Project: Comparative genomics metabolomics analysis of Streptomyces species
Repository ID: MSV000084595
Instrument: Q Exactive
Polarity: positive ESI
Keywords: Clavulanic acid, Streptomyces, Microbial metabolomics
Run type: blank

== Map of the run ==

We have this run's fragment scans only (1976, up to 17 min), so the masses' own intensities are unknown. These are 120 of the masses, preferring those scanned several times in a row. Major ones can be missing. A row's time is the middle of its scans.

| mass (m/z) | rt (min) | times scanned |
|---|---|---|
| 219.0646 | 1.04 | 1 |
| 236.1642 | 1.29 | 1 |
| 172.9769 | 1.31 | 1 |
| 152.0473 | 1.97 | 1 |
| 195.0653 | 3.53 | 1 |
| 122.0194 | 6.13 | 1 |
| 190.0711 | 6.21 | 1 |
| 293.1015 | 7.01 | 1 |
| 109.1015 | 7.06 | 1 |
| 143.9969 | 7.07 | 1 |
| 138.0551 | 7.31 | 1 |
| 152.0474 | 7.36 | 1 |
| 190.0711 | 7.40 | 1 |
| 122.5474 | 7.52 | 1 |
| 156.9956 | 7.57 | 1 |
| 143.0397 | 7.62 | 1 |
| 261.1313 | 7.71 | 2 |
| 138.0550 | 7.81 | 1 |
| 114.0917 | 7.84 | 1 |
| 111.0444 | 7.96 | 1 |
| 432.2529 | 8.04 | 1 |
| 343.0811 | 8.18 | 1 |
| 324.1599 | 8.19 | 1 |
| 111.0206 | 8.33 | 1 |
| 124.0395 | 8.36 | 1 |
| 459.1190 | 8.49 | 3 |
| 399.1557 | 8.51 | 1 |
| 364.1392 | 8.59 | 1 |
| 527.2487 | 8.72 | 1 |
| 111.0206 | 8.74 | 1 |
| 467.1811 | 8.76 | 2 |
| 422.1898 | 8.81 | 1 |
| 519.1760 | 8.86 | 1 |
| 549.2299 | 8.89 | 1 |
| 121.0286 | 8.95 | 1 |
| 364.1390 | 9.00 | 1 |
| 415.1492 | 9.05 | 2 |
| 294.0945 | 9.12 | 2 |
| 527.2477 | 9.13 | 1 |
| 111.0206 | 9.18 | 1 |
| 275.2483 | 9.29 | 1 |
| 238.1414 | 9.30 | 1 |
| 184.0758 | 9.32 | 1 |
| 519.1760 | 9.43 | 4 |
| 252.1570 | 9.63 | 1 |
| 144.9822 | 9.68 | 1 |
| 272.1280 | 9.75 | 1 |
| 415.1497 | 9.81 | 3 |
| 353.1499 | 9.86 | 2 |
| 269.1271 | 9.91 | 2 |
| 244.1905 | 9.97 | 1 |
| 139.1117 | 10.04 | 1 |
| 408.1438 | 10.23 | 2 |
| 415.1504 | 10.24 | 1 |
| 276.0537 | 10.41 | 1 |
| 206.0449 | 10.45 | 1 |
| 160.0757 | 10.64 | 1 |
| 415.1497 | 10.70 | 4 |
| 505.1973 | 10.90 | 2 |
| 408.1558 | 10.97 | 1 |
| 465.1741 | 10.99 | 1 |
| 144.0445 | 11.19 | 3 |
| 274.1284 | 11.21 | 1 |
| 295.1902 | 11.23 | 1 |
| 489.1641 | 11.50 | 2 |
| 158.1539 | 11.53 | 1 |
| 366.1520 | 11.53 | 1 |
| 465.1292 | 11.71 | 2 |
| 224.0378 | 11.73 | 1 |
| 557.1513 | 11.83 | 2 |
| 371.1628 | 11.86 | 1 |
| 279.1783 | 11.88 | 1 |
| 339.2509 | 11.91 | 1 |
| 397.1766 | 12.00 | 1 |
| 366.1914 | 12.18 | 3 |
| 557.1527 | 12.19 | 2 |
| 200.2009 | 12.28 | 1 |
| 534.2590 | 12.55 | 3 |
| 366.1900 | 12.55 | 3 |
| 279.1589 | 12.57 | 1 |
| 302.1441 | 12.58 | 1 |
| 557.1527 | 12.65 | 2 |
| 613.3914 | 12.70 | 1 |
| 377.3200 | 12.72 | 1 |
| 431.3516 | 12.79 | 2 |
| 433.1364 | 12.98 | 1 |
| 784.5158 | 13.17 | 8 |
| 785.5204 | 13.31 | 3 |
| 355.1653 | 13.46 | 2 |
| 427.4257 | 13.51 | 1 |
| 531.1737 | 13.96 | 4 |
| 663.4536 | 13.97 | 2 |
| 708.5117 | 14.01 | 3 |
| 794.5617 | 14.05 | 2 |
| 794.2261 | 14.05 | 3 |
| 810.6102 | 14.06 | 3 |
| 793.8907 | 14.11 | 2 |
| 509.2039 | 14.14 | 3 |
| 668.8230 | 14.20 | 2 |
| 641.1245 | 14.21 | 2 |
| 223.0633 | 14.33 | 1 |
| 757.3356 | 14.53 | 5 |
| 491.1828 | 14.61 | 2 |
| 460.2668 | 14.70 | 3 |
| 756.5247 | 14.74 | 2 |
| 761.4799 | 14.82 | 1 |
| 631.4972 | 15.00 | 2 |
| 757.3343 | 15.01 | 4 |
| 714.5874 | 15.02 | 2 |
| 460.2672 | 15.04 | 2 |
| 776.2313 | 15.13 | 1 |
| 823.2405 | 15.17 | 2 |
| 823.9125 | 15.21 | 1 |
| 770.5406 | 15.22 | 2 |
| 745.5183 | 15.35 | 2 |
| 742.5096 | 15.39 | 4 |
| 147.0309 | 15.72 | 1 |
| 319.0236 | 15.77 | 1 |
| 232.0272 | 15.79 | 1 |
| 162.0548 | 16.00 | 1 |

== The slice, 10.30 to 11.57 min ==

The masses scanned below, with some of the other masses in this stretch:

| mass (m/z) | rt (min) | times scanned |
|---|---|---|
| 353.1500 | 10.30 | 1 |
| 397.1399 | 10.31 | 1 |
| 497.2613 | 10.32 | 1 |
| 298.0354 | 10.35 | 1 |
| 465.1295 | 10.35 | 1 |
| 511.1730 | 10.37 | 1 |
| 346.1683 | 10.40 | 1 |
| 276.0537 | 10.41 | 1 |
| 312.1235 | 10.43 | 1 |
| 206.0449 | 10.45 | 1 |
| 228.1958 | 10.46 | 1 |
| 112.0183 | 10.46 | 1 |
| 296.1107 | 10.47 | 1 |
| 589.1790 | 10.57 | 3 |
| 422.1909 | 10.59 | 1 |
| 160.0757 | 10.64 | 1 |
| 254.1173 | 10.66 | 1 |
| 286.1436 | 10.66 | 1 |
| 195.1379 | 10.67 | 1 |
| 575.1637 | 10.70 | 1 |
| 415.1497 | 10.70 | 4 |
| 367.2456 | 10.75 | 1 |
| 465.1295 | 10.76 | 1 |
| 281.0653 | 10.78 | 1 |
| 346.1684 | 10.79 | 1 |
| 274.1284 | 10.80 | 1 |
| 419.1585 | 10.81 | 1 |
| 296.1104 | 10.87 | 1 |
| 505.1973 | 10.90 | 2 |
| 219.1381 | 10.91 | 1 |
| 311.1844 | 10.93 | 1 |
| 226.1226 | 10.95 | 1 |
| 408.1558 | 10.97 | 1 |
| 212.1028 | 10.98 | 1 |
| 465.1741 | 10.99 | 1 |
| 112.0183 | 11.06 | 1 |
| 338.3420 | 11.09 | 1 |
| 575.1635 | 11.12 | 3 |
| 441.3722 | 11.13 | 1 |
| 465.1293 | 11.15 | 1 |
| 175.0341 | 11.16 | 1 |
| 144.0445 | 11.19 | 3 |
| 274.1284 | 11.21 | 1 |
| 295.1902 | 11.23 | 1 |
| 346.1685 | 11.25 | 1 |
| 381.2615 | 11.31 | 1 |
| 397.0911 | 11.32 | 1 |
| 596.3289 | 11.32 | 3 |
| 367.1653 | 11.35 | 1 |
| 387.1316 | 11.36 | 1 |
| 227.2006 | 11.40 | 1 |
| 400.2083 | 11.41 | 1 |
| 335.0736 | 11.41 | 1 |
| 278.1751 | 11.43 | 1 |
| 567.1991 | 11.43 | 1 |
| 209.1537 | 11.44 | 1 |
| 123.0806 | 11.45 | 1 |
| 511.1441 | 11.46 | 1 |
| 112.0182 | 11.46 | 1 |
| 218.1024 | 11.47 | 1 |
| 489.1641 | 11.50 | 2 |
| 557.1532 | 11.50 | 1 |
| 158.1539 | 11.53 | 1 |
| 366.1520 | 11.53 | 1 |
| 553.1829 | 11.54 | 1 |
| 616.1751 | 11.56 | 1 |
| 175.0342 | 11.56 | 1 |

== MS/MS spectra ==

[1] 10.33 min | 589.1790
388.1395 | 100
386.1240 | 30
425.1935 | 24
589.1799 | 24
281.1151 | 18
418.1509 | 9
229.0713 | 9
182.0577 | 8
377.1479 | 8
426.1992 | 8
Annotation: No confident match or formula.

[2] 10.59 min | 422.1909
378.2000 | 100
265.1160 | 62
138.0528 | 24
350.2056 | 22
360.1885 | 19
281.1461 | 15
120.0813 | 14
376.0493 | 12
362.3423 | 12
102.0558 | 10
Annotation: Low-mass fragments fit 120.0813 C8H10N+, 102.0558 C4H8NO2+.

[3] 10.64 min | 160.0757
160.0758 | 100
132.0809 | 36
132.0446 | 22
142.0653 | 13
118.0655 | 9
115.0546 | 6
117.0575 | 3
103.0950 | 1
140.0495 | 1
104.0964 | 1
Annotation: Composition C10H10NO+; not identified further.

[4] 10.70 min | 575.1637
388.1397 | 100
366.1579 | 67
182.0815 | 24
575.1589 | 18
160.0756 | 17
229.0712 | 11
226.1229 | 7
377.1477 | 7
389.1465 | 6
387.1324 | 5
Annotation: Candidate ion formulas, none certain: C28H28N2NaO10+, score 0.17.

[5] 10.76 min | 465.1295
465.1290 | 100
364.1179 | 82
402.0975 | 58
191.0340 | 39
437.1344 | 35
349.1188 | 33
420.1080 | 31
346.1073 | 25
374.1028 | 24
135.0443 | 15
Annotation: Candidate ion formulas, none certain: C24H21N2O8+, score 0.78. Top candidate: [M+H]+ of C24H20N2O8.

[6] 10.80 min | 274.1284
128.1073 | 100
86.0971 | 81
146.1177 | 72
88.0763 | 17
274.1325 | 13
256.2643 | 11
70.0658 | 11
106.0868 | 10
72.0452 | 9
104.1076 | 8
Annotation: Ion formula probably C12H20NO6+.

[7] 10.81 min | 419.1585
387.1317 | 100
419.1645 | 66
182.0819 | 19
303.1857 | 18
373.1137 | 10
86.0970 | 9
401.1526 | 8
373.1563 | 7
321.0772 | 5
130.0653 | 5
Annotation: Low-mass fragments fit 130.0653 C9H8N+, 86.0970 C5H12N+.

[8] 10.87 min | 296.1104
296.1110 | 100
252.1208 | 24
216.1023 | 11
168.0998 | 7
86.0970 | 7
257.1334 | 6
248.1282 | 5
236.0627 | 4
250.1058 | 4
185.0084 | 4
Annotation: Losses from the precursor: CO2 to 252.1208, CH2O2 to 250.1058. Low-mass fragments fit 86.0970 C5H12N+. Commonly read as 86.0970 (leucine or isoleucine immonium), though other structures fit.

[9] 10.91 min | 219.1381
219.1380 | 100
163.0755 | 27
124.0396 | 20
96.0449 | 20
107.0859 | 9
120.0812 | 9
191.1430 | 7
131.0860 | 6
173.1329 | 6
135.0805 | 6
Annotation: Losses from the precursor: CO to 191.1430, CH2O2 to 173.1329, C4H8 to 163.0755. Low-mass fragments fit 173.1329 C13H17+, 135.0805 C9H11O+, 131.0860 C10H11+, 107.0859 C8H11+.

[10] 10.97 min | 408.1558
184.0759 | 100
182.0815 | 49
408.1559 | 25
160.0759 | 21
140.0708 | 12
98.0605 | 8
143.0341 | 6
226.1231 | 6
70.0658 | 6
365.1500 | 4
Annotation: Low-mass fragments fit 143.0341 C6H7O4+, 140.0708 C7H10NO2+, 98.0605 C5H8NO+, 70.0658 C4H8N+. Candidate ion formulas, none certain: C22H22N3O5+, score 0.37; C20H27NO6P+, score 0.09.

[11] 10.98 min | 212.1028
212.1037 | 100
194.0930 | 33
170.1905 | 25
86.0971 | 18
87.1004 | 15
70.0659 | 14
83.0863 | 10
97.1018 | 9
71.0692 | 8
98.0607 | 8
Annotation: Losses from the precursor: H2O to 194.0930. Ion formula probably C9H14N3O3+.

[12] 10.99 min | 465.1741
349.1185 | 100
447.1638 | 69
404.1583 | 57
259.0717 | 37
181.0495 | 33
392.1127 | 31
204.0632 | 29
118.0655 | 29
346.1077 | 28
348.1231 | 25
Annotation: Losses from the precursor: H2O to 447.1638. Low-mass fragments fit 118.0655 C8H8N+. Candidate ion formulas, none certain: C22H26N4NaO6+, score 0.56. Top candidate: [M+Na]+ of C22H26N4O6.

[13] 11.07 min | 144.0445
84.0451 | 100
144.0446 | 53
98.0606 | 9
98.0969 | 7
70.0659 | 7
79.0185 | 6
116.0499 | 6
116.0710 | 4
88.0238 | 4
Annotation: Ion formula probably C9H6NO+.

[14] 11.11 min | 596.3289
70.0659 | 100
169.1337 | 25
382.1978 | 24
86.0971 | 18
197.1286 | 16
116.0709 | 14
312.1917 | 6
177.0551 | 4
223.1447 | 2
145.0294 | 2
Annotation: Ion C28H46N5O9+, likely [M+H]+ of C28H45N5O9; structure open.

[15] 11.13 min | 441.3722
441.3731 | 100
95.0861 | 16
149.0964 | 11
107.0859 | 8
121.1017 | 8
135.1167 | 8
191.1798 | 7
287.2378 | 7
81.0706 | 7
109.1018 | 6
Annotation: Low-mass fragments fit 149.0964 C10H13O+, 135.1167 C10H15+, 121.1017 C9H13+, 107.0859 C8H11+, 95.0861 C7H11+.

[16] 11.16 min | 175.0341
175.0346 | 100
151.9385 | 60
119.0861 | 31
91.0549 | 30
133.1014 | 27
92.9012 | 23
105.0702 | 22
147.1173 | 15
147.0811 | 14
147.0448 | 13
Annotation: No annotation.

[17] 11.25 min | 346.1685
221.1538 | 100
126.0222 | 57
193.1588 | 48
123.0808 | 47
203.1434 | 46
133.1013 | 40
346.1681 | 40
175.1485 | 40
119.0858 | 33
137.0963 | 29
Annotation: Ion C16H28NO5S+, likely [M+H]+ of C16H27NO5S; structure open.

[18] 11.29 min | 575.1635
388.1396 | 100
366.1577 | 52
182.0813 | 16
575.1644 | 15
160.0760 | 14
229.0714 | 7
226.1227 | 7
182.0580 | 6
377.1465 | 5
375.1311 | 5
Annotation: Candidate ion formulas, none certain: C28H28N2NaO10+, score 0.19.

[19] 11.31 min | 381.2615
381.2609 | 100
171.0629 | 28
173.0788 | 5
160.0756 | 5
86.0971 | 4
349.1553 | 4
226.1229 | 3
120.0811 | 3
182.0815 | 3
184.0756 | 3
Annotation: Low-mass fragments fit 120.0811 C8H10N+, 86.0971 C5H12N+.

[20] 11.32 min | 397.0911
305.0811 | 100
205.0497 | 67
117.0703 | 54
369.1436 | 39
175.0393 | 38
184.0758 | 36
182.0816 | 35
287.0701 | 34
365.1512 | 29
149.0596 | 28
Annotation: Low-mass fragments fit 117.0703 C9H9+. Candidate ion formulas, none certain: C13H21N2O10S+, score 0.70. Top candidate: [M+H]+ of C13H20N2O10S.

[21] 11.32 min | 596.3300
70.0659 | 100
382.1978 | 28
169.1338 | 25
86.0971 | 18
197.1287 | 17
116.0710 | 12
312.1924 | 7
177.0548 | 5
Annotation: Ion C28H46N5O9+, likely [M+H]+ of C28H45N5O9; structure open.

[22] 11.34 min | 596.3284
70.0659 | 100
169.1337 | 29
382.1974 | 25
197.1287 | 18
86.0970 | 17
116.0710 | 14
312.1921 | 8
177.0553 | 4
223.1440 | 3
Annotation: Ion C28H46N5O9+, likely [M+H]+ of C28H45N5O9; structure open.

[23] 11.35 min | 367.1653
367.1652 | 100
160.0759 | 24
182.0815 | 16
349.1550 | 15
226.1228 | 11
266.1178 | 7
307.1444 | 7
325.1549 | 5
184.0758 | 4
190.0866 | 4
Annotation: Ion C21H23N2O4+, likely [M+H]+ of C21H22N2O4; structure open.
Candidates for C21H22N2O4 [M+H]+, with the chance of each: 23% Speradine a, CC(=O)C1=C(O)C2C3C4C(=O)N(C)c5cccc(c54)CC3C(C)(C)N2C1=O; 77% other

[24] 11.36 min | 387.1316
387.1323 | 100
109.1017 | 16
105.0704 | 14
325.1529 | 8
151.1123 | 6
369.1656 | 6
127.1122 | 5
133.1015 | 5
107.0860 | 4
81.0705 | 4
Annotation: Ion C21H20N2NaO4+, likely [M+Na]+ of C21H20N2O4; structure open. Another ion of the same compound would help confirm this.

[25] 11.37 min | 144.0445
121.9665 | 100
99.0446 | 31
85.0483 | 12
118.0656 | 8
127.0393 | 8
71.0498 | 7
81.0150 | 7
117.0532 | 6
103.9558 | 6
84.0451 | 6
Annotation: Not annotated.

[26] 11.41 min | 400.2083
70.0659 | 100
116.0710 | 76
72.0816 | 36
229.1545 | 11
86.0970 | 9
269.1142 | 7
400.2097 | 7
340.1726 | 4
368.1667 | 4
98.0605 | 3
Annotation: Ion C18H30N3O7+, likely [M+H]+ of C18H29N3O7; structure open.

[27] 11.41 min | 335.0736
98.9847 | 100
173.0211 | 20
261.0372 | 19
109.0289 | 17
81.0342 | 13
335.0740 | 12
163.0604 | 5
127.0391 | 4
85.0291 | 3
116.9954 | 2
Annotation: Ion C9H20O11P+, likely [M+H]+ of C9H19O11P; structure open.
Candidates for C9H19O11P [M+H]+, with the chance of each: 38% Glycerylphosphoinositol, O=P(O)(OCC(O)CO)OC1C(O)C(O)C(O)C(O)C1O; 4% O=P(O)(OCC(O)CO)OC1OC(CO)C(O)C(O)C1O; 3% O=P(O)(OC(CO)CO)OC1C(O)C(O)C(O)C(O)C1O (in silico); 55% other

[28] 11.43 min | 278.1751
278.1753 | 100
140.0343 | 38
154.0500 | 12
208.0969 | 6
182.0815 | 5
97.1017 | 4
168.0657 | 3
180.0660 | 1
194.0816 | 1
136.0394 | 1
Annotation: [M+H]+, C16H23NO3, CC1CC(C)C2c3c(ccn(O)c3=O)OC(C)C2(C)C1, 2-hydroxy-6,6a,8,10-tetramethyl-6,7,8,9,10,10a-hexahydroisochromeno[4,3-c]pyridin-1-one [level 2] Isomers are not excluded.

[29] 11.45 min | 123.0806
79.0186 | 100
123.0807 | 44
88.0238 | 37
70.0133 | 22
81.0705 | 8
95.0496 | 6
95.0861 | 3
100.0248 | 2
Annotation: Ion C8H11O+, likely [M+H]+ of C8H10O; structure open.

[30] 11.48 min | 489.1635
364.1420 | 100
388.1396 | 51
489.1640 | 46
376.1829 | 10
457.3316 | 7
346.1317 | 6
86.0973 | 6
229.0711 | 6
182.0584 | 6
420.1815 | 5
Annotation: Ion formula probably C25H26N2NaO7+. This scan alone may not settle the call.

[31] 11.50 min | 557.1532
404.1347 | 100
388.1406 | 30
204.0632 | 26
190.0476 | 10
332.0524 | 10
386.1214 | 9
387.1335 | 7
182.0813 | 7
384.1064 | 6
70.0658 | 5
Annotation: Low-mass fragments fit 70.0658 C4H8N+. Candidate ion formulas, none certain: C28H26N2NaO9+, score 0.17.

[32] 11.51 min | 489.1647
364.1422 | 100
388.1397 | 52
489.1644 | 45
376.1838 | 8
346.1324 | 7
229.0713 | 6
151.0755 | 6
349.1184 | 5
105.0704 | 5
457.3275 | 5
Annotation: Ion formula probably C25H26N2NaO7+. This scan alone may not settle the call.

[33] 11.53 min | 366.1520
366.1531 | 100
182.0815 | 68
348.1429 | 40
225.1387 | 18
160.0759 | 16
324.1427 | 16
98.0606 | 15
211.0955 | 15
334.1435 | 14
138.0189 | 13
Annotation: Losses from the precursor: H2O to 348.1429, C2H2O to 324.1427. Ion formula probably C16H25NNaO7+.

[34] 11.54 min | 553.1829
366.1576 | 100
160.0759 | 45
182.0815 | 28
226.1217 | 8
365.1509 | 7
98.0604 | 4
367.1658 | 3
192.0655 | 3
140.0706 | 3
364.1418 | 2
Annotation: Not annotated.

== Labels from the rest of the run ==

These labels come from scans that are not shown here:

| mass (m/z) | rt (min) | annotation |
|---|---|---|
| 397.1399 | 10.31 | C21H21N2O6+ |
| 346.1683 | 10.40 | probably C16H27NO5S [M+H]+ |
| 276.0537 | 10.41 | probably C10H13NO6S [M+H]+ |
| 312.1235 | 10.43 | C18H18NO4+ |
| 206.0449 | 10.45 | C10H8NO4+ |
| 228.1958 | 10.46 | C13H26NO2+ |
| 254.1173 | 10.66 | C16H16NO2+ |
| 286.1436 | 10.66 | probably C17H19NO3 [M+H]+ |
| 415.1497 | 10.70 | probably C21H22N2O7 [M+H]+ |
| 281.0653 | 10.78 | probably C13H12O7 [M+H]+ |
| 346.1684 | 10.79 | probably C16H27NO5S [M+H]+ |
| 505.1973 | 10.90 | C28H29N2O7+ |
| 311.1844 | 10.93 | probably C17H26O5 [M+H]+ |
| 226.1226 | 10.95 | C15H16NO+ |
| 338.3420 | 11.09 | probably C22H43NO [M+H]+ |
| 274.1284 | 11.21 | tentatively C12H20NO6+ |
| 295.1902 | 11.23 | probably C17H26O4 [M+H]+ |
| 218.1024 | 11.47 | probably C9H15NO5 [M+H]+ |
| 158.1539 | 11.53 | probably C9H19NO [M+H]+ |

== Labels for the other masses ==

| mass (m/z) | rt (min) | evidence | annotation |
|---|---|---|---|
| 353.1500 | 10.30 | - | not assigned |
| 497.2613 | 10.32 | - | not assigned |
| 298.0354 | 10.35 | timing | probably [M+Na]+ of the molecule that gives 276.0537 (C10H13NO6S) |
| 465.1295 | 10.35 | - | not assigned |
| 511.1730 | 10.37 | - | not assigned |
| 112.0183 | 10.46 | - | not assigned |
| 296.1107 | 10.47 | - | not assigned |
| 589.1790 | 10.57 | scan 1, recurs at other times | not assigned (perhaps background, or a peak's tail) |
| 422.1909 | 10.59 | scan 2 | not assigned |
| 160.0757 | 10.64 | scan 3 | C10H10NO+ |
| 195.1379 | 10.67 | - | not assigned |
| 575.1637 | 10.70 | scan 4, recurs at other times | not assigned (perhaps background, or a peak's tail) |
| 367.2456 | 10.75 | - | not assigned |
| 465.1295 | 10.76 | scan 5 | not assigned |
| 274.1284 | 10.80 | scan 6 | tentatively C12H20NO6+ |
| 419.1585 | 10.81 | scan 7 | not assigned |
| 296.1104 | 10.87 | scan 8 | not assigned |
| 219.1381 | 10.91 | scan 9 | not assigned |
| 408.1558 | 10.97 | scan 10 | not assigned |
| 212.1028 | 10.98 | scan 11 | tentatively C9H14N3O3+ |
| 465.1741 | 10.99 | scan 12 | not assigned |
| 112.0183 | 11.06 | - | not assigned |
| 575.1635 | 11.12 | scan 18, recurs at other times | not assigned (perhaps background, or a peak's tail) |
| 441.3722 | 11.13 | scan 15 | not assigned |
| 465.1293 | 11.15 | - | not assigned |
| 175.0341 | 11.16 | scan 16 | not assigned |
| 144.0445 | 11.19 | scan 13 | tentatively C9H6NO+ |
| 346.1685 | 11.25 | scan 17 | probably C16H27NO5S [M+H]+ |
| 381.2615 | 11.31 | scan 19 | not assigned |
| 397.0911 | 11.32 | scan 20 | not assigned |
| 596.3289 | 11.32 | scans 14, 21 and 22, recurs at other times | probably C28H45N5O9 [M+H]+ (perhaps background, or a peak's tail) |
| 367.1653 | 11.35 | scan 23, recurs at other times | probably C21H22N2O4 [M+H]+ (perhaps background, or a peak's tail) |
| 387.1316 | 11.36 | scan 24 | probably C21H20N2O4 [M+Na]+ |
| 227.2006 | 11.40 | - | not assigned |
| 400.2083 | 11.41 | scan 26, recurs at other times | probably C18H29N3O7 [M+H]+ (perhaps background, or a peak's tail) |
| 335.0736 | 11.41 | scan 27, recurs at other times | probably C9H19O11P [M+H]+ (perhaps background, or a peak's tail) |
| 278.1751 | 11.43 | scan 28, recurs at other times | putatively 2-hydroxy-6,6a,8,10-tetramethyl-6,7,8,9,10,10a-hexahydroisochromeno[4,3-c]pyridin-1-one, C16H23NO3 [M+H]+ (perhaps background, or a peak's tail) |
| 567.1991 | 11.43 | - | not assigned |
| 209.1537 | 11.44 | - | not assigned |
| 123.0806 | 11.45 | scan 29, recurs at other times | probably C8H10O [M+H]+ (perhaps background, or a peak's tail) |
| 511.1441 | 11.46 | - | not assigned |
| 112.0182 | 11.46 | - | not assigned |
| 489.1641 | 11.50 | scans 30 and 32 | tentatively C25H26N2NaO7+ |
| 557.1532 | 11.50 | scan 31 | not assigned |
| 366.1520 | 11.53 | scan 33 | tentatively C16H25NNaO7+ |
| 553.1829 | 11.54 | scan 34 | not assigned |
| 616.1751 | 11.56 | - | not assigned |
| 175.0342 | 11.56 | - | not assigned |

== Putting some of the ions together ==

- At 10.41 min, 2 masses probably come from one molecule, C10H13NO6S: 276.0537 [M+H]+ and 298.0354 [M+Na]+.